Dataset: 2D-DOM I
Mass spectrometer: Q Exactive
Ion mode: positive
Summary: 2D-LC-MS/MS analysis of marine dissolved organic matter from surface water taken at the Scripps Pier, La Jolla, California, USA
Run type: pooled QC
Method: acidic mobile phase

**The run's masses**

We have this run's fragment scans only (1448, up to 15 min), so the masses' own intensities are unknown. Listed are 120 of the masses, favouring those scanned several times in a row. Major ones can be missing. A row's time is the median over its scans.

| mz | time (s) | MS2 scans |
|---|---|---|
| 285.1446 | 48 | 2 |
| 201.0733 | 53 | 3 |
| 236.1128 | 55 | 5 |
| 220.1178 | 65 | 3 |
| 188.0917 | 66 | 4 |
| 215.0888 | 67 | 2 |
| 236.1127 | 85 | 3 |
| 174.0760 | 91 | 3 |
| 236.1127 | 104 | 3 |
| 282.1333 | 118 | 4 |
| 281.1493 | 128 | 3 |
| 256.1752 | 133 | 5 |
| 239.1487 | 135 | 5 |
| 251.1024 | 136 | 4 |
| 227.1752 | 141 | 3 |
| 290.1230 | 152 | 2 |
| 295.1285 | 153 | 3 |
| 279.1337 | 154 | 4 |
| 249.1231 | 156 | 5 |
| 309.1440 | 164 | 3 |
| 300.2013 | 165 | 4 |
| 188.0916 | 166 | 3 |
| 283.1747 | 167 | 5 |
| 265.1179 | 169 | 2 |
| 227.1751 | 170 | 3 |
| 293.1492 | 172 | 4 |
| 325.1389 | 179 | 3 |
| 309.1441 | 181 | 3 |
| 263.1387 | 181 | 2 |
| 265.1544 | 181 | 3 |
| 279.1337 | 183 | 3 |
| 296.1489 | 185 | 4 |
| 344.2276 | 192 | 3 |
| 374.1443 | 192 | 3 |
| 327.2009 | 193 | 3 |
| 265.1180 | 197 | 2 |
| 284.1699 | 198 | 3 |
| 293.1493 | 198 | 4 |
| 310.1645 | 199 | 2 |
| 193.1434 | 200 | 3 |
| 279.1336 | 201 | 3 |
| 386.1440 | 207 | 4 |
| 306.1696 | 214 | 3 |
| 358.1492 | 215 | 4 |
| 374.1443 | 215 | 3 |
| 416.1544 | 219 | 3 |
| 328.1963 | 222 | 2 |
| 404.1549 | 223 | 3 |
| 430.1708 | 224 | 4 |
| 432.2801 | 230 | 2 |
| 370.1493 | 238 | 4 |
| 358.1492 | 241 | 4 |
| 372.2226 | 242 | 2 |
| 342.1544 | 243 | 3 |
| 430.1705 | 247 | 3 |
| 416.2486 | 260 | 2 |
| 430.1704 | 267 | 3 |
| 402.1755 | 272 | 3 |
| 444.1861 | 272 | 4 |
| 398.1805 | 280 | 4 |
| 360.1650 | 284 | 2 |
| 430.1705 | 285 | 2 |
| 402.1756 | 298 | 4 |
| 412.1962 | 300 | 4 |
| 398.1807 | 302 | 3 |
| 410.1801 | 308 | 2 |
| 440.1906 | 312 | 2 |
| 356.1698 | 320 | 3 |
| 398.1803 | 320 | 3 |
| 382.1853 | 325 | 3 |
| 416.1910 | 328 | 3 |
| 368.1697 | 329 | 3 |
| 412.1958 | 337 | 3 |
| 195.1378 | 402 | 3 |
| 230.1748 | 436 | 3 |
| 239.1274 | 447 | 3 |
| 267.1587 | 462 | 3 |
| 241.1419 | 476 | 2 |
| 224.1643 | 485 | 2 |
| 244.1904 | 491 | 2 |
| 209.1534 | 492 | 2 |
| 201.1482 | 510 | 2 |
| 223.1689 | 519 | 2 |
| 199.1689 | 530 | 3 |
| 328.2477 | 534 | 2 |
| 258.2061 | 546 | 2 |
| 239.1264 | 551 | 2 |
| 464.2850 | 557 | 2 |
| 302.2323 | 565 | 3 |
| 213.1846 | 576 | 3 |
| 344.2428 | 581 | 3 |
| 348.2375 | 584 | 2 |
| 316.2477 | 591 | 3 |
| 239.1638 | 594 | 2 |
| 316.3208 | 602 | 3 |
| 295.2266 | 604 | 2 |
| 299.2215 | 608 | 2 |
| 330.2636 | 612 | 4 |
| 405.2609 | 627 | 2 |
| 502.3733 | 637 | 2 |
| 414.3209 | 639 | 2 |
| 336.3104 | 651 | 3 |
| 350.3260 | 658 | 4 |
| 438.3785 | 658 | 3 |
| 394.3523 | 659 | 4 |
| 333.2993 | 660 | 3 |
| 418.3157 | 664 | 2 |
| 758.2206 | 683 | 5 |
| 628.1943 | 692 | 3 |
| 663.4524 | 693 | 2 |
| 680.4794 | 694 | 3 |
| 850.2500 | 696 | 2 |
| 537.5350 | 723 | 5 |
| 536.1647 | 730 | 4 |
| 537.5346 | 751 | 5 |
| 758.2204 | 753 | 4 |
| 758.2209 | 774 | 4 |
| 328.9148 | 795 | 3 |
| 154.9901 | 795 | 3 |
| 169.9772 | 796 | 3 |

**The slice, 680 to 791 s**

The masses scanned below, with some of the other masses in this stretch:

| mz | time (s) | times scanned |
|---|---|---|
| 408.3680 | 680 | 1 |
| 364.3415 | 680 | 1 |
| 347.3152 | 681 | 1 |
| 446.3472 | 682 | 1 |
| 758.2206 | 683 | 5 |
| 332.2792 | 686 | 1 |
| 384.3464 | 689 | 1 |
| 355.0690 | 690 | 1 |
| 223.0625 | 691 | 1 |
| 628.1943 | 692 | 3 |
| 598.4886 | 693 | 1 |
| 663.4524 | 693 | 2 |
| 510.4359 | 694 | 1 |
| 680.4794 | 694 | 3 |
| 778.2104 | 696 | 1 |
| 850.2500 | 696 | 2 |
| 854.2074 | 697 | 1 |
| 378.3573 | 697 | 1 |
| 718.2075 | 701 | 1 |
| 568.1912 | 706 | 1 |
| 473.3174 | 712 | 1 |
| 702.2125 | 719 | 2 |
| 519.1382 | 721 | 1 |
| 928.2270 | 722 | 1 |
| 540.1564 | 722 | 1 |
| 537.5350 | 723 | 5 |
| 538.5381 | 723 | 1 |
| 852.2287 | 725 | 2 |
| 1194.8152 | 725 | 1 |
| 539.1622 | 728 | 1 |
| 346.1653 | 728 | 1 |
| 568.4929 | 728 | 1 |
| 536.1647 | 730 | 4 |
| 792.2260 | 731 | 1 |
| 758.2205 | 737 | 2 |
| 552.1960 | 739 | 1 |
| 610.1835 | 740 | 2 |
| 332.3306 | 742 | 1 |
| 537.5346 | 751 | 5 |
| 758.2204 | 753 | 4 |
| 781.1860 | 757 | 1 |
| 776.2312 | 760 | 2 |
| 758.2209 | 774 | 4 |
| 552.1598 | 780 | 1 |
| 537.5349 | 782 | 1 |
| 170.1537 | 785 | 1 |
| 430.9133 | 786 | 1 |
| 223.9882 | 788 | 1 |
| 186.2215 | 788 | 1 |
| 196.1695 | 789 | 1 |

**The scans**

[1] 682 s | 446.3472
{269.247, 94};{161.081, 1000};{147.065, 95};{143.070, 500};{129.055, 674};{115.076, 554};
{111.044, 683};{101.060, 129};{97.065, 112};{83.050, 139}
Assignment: Ion C24H48NO6+, likely [M+NH4]+ of C24H44O6; structure open. Class: Fatty Acyls.
Peaks:
- 269.247 C17H33O2+
- 161.081 C7H13O4+
- 147.065 C6H11O4+
- 143.070 C7H11O3+
- 129.055 C6H9O3+
- 115.076 C6H11O2+
- 111.044 C6H7O2+
- 101.060 C5H9O2+
- 97.065 C6H9O+
- 83.050 C5H7O+

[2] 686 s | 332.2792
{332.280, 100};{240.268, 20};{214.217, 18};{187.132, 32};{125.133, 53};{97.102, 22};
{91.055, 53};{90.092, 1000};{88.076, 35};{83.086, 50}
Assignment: Ion formula probably C18H38NO4+.
Peaks:
- 332.280 C18H38NO4+ precursor
- 125.133 C9H17+
- 91.055 C7H7+
- 90.092 C4H12NO+
- 83.086 C6H11+

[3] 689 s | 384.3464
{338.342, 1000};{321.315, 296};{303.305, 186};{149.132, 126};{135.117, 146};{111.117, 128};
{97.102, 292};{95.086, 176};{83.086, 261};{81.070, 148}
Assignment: Ion C23H46NO3+, likely [M+H]+ of C23H45NO3; structure open.
Peaks:
- 338.342 C22H44NO+ loss of CH2O2
- 321.315 C22H41O+ loss of CH5NO2
- 303.305 C22H39+
- 149.132 C11H17+
- 135.117 C10H15+
- 111.117 C8H15+
- 97.102 C7H13+
- 95.086 C7H11+
- 83.086 C6H11+
- 81.070 C6H9+
Possible structures for C23H45NO3 [M+H]+ (probability):
- 0.14 23-amino-23-oxotricosanoic acid, NC(=O)CCCCCCCCCCCCCCCCCCCCCC(=O)O
- 0.86 other

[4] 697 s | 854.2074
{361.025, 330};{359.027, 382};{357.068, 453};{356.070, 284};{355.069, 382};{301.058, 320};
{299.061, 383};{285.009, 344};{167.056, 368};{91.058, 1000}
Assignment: Likely siloxane background ion. A better scan would help confirm this.

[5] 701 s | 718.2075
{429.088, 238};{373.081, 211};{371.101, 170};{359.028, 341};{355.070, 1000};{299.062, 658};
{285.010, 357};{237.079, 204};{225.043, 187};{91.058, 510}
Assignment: Likely siloxane background ion.

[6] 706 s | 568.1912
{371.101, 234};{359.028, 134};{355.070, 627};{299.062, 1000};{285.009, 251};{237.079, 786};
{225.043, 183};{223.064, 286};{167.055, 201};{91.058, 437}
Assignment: Likely siloxane background ion.

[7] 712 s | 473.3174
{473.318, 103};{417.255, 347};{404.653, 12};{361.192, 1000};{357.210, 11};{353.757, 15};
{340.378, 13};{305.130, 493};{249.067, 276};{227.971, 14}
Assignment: Ion C29H46O3P+, likely [M+H]+ of C29H45O3P; structure open. Class: Benzene and substituted derivatives.
Peaks:
- 473.318 C29H46O3P+ precursor
- 417.255 C25H38O3P+ loss of C4H8
- 361.192 C21H30O3P+
- 305.130 C17H22O3P+
- 249.067 C13H14O3P+
Possible structures for C29H45O3P [M+H]+ (probability):
- 0.25 CC(C)(C)c1ccc(OP(C)(=O)Oc2ccc(C(C)(C)C)cc2C(C)(C)C)c(C(C)(C)C)c1
- 0.14 bis(2,4-ditert-butylphenyl) methyl phosphite, COP(Oc1ccc(C(C)(C)C)cc1C(C)(C)C)Oc1ccc(C(C)(C)C)cc1C(C)(C)C
- 0.11 Cc1cc(C(C)(C)C)c(OP(O)Oc2ccc(C(C)(C)C)cc2C(C)(C)C)c(C(C)(C)C)c1
- 0.50 other

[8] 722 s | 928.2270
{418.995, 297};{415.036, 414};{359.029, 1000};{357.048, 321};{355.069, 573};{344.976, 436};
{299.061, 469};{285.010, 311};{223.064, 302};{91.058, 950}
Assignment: Likely siloxane background ion.

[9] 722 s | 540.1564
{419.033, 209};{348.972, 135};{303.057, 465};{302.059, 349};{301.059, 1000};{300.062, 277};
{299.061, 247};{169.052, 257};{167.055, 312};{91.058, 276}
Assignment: Formula: undetermined. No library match.

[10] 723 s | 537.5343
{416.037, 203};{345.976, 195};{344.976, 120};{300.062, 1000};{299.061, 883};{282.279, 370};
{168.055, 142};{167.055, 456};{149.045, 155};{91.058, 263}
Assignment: Ion C34H69N2O2+, likely [M+H]+ of C34H68N2O2; structure open. Some main peaks are unassigned, so the spectrum may be mixed.

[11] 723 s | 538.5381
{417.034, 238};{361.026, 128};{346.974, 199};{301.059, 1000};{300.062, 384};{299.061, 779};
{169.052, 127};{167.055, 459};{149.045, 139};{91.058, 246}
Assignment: Ion formula probably C34H69N2O2+. The selected precursor is its M+1 isotope peak.

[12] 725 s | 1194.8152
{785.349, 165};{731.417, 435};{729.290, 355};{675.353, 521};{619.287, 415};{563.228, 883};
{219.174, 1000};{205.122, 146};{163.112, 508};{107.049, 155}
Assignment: Likely Antioxidant 1010, CC(C)(C)c1cc(CCC(=O)OCC(COC(=O)CCc2cc(C(C)(C)C)c(O)c(C(C)(C)C)c2)(COC(=O)CCc2cc(C(C)(C)C)c(O)c(C(C)(C)C)c2)COC(=O)CCc2cc(C(C)(C)C)c(O)c(C(C)(C)C)c2)cc(C(C)(C)C)c1O (C73H108O12, [M+NH4]+).
Peaks:
- 731.417 C44H59O9+
- 729.290 C41H45O12+
- 675.353 C40H51O9+
- 219.174 C15H23O+ (*Cc1cc(C(C)(C)C)c(O)c(C(C)(C)C)c1)
- 205.122 C13H17O2+
- 163.112 C11H15O+
- 107.049 C7H7O+ hydroxybenzyl
Possible structures for C73H108O12 [M+NH4]+ (probability):
- 0.85 Antioxidant 1010, CC(C)(C)c1cc(CCC(=O)OCC(COC(=O)CCc2cc(C(C)(C)C)c(O)c(C(C)(C)C)c2)(COC(=O)CCc2cc(C(C)(C)C)c(O)c(C(C)(C)C)c2)COC(=O)CCc2cc(C(C)(C)C)c(O)c(C(C)(C)C)c2)cc(C(C)(C)C)c1O
- 0.15 other

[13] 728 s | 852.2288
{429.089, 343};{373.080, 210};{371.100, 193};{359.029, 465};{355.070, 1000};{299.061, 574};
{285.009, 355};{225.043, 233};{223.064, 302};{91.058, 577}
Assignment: Likely siloxane background ion.

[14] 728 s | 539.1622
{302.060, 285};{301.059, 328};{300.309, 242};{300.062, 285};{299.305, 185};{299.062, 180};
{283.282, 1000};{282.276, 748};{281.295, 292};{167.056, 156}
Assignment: Formula: undetermined. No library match.

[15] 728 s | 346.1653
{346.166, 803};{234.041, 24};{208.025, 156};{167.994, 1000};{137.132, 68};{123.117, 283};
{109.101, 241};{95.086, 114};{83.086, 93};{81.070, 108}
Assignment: Ion formula probably C19H24NO5+. This spectrum alone may not be enough to confirm it.
Peaks:
- 346.166 C19H24NO5+ precursor
- 208.025 C9H6NO5+
- 137.132 C10H17+
- 123.117 C9H15+
- 109.101 C8H13+
- 95.086 C7H11+
- 83.086 C6H11+
- 81.070 C6H9+

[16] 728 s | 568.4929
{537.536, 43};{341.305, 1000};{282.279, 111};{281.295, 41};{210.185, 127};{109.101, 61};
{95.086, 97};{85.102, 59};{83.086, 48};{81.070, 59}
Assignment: Best formula C34H62O5 as [M+NH4]+; not identified further.
Peaks:
- 341.305 C21H41O3+
- 282.279 C18H36NO+
- 210.185 C13H24NO+
- 109.101 C8H13+
- 95.086 C7H11+
- 85.102 C6H13+
- 83.086 C6H11+
- 81.070 C6H9+

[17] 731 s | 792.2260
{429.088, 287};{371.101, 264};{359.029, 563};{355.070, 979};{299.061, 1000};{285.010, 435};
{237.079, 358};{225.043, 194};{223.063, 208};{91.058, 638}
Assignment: Likely siloxane background ion.

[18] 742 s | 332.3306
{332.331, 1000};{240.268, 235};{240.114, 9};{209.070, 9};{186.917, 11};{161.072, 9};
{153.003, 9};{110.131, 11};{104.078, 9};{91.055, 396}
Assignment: [M]+ of C23H42N; probably Benzyl-dimethyl-tetradecylammonium, CCCCCCCCCCCCCC[N+](C)(C)Cc1ccccc1 or a near isomer. Class: Benzene and substituted derivatives.
Peaks:
- 332.331 C23H42N+ precursor
- 240.268 C16H34N+ loss of C7H8
- 91.055 C7H7+

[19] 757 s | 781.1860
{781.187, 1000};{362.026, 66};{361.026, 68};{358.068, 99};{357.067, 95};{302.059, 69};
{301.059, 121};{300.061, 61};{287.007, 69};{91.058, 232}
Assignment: Formula: undetermined. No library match.

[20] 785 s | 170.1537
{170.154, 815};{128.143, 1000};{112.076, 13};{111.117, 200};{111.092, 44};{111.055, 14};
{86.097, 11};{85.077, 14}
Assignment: The ion is C10H20NO+.
Peaks:
- 170.154 C10H20NO+ precursor
- 128.143 C8H18N+ loss of C2H2O
- 111.117 C8H15+ loss of C2H5NO

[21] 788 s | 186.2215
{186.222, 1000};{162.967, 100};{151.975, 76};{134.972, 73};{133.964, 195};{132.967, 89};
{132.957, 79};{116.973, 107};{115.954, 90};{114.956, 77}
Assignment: Likely inorganic or metal-containing ion.

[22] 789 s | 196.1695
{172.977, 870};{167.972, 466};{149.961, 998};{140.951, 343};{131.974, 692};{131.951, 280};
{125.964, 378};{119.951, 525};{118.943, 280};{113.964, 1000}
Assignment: Likely inorganic or metal-containing ion.

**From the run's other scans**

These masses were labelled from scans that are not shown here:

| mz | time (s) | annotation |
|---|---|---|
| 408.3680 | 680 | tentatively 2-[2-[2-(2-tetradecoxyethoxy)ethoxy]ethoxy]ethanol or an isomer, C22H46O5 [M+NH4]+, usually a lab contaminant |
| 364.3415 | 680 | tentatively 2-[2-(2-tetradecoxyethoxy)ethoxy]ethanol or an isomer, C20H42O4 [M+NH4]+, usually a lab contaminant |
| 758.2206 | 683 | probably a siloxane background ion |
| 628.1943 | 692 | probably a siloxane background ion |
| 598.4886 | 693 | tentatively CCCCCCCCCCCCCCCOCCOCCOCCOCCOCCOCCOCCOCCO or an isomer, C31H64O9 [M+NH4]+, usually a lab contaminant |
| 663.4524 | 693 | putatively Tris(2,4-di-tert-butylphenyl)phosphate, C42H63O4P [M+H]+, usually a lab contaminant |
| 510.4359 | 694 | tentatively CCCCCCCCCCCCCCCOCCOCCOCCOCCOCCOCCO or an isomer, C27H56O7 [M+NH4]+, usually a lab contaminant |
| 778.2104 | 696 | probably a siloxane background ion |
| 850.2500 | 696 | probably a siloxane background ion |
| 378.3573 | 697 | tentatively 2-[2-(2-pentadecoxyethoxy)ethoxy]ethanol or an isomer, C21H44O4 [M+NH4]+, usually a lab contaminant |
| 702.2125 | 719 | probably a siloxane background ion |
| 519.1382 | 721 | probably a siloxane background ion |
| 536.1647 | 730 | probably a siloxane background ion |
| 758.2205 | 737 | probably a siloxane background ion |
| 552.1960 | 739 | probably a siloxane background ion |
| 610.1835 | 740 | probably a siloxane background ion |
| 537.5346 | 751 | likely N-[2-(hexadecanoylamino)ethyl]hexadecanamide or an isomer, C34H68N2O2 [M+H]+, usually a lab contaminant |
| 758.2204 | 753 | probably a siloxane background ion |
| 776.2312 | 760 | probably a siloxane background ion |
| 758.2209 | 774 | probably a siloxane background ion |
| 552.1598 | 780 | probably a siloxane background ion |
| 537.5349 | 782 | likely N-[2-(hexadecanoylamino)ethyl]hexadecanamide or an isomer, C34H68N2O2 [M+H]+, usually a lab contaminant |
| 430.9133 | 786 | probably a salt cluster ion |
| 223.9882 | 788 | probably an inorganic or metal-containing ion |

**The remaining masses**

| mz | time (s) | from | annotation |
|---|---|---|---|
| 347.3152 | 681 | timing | probably [M+H]+ of the molecule that gives 364.3415 (tentatively 2-[2-(2-tetradecoxyethoxy)ethoxy]ethanol or an isomer), usually a lab contaminant |
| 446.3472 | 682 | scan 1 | probably C24H44O6 [M+NH4]+ |
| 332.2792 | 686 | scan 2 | tentatively C18H38NO4+ |
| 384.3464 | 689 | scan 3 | probably C23H45NO3 [M+H]+ |
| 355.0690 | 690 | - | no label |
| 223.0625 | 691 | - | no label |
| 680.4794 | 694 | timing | probably [M+NH4]+ of the molecule that gives 663.4524 (putatively Tris(2,4-di-tert-butylphenyl)phosphate), usually a lab contaminant |
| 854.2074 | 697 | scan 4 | probably a siloxane background ion |
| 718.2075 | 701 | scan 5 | probably a siloxane background ion |
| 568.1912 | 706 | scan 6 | probably a siloxane background ion |
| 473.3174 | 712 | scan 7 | probably C29H45O3P [M+H]+ |
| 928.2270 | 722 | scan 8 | probably a siloxane background ion |
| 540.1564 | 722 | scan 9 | no label |
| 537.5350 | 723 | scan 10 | probably C34H68N2O2 [M+H]+ (the spectrum may be mixed) |
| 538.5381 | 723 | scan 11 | perhaps an isotope peak of C34H69N2O2+ |
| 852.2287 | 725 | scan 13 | probably a siloxane background ion |
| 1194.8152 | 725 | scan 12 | likely Antioxidant 1010, C73H108O12 [M+NH4]+, usually a lab contaminant |
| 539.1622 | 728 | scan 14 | no label |
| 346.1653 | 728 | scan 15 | tentatively C19H24NO5+ |
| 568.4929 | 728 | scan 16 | probably C34H62O5 [M+NH4]+ |
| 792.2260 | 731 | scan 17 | probably a siloxane background ion |
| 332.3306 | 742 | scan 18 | likely Benzyl-dimethyl-tetradecylammonium or an isomer, C23H42N [M]+, usually a lab contaminant |
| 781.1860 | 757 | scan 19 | no label |
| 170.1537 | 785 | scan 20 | C10H20NO+ |
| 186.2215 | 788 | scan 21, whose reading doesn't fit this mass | no label |
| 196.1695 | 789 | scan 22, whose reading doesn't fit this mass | no label |

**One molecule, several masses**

- At 680 s, 2 masses probably come from one molecule, tentatively 2-[2-(2-tetradecoxyethoxy)ethoxy]ethanol or an isomer (C20H42O4), usually a lab contaminant: 364.3415 [M+NH4]+ and 347.3152 [M+H]+.
- At 693 s, 2 masses probably come from one molecule, putatively Tris(2,4-di-tert-butylphenyl)phosphate (C42H63O4P), usually a lab contaminant: 663.4524 [M+H]+ and 680.4794 [M+NH4]+.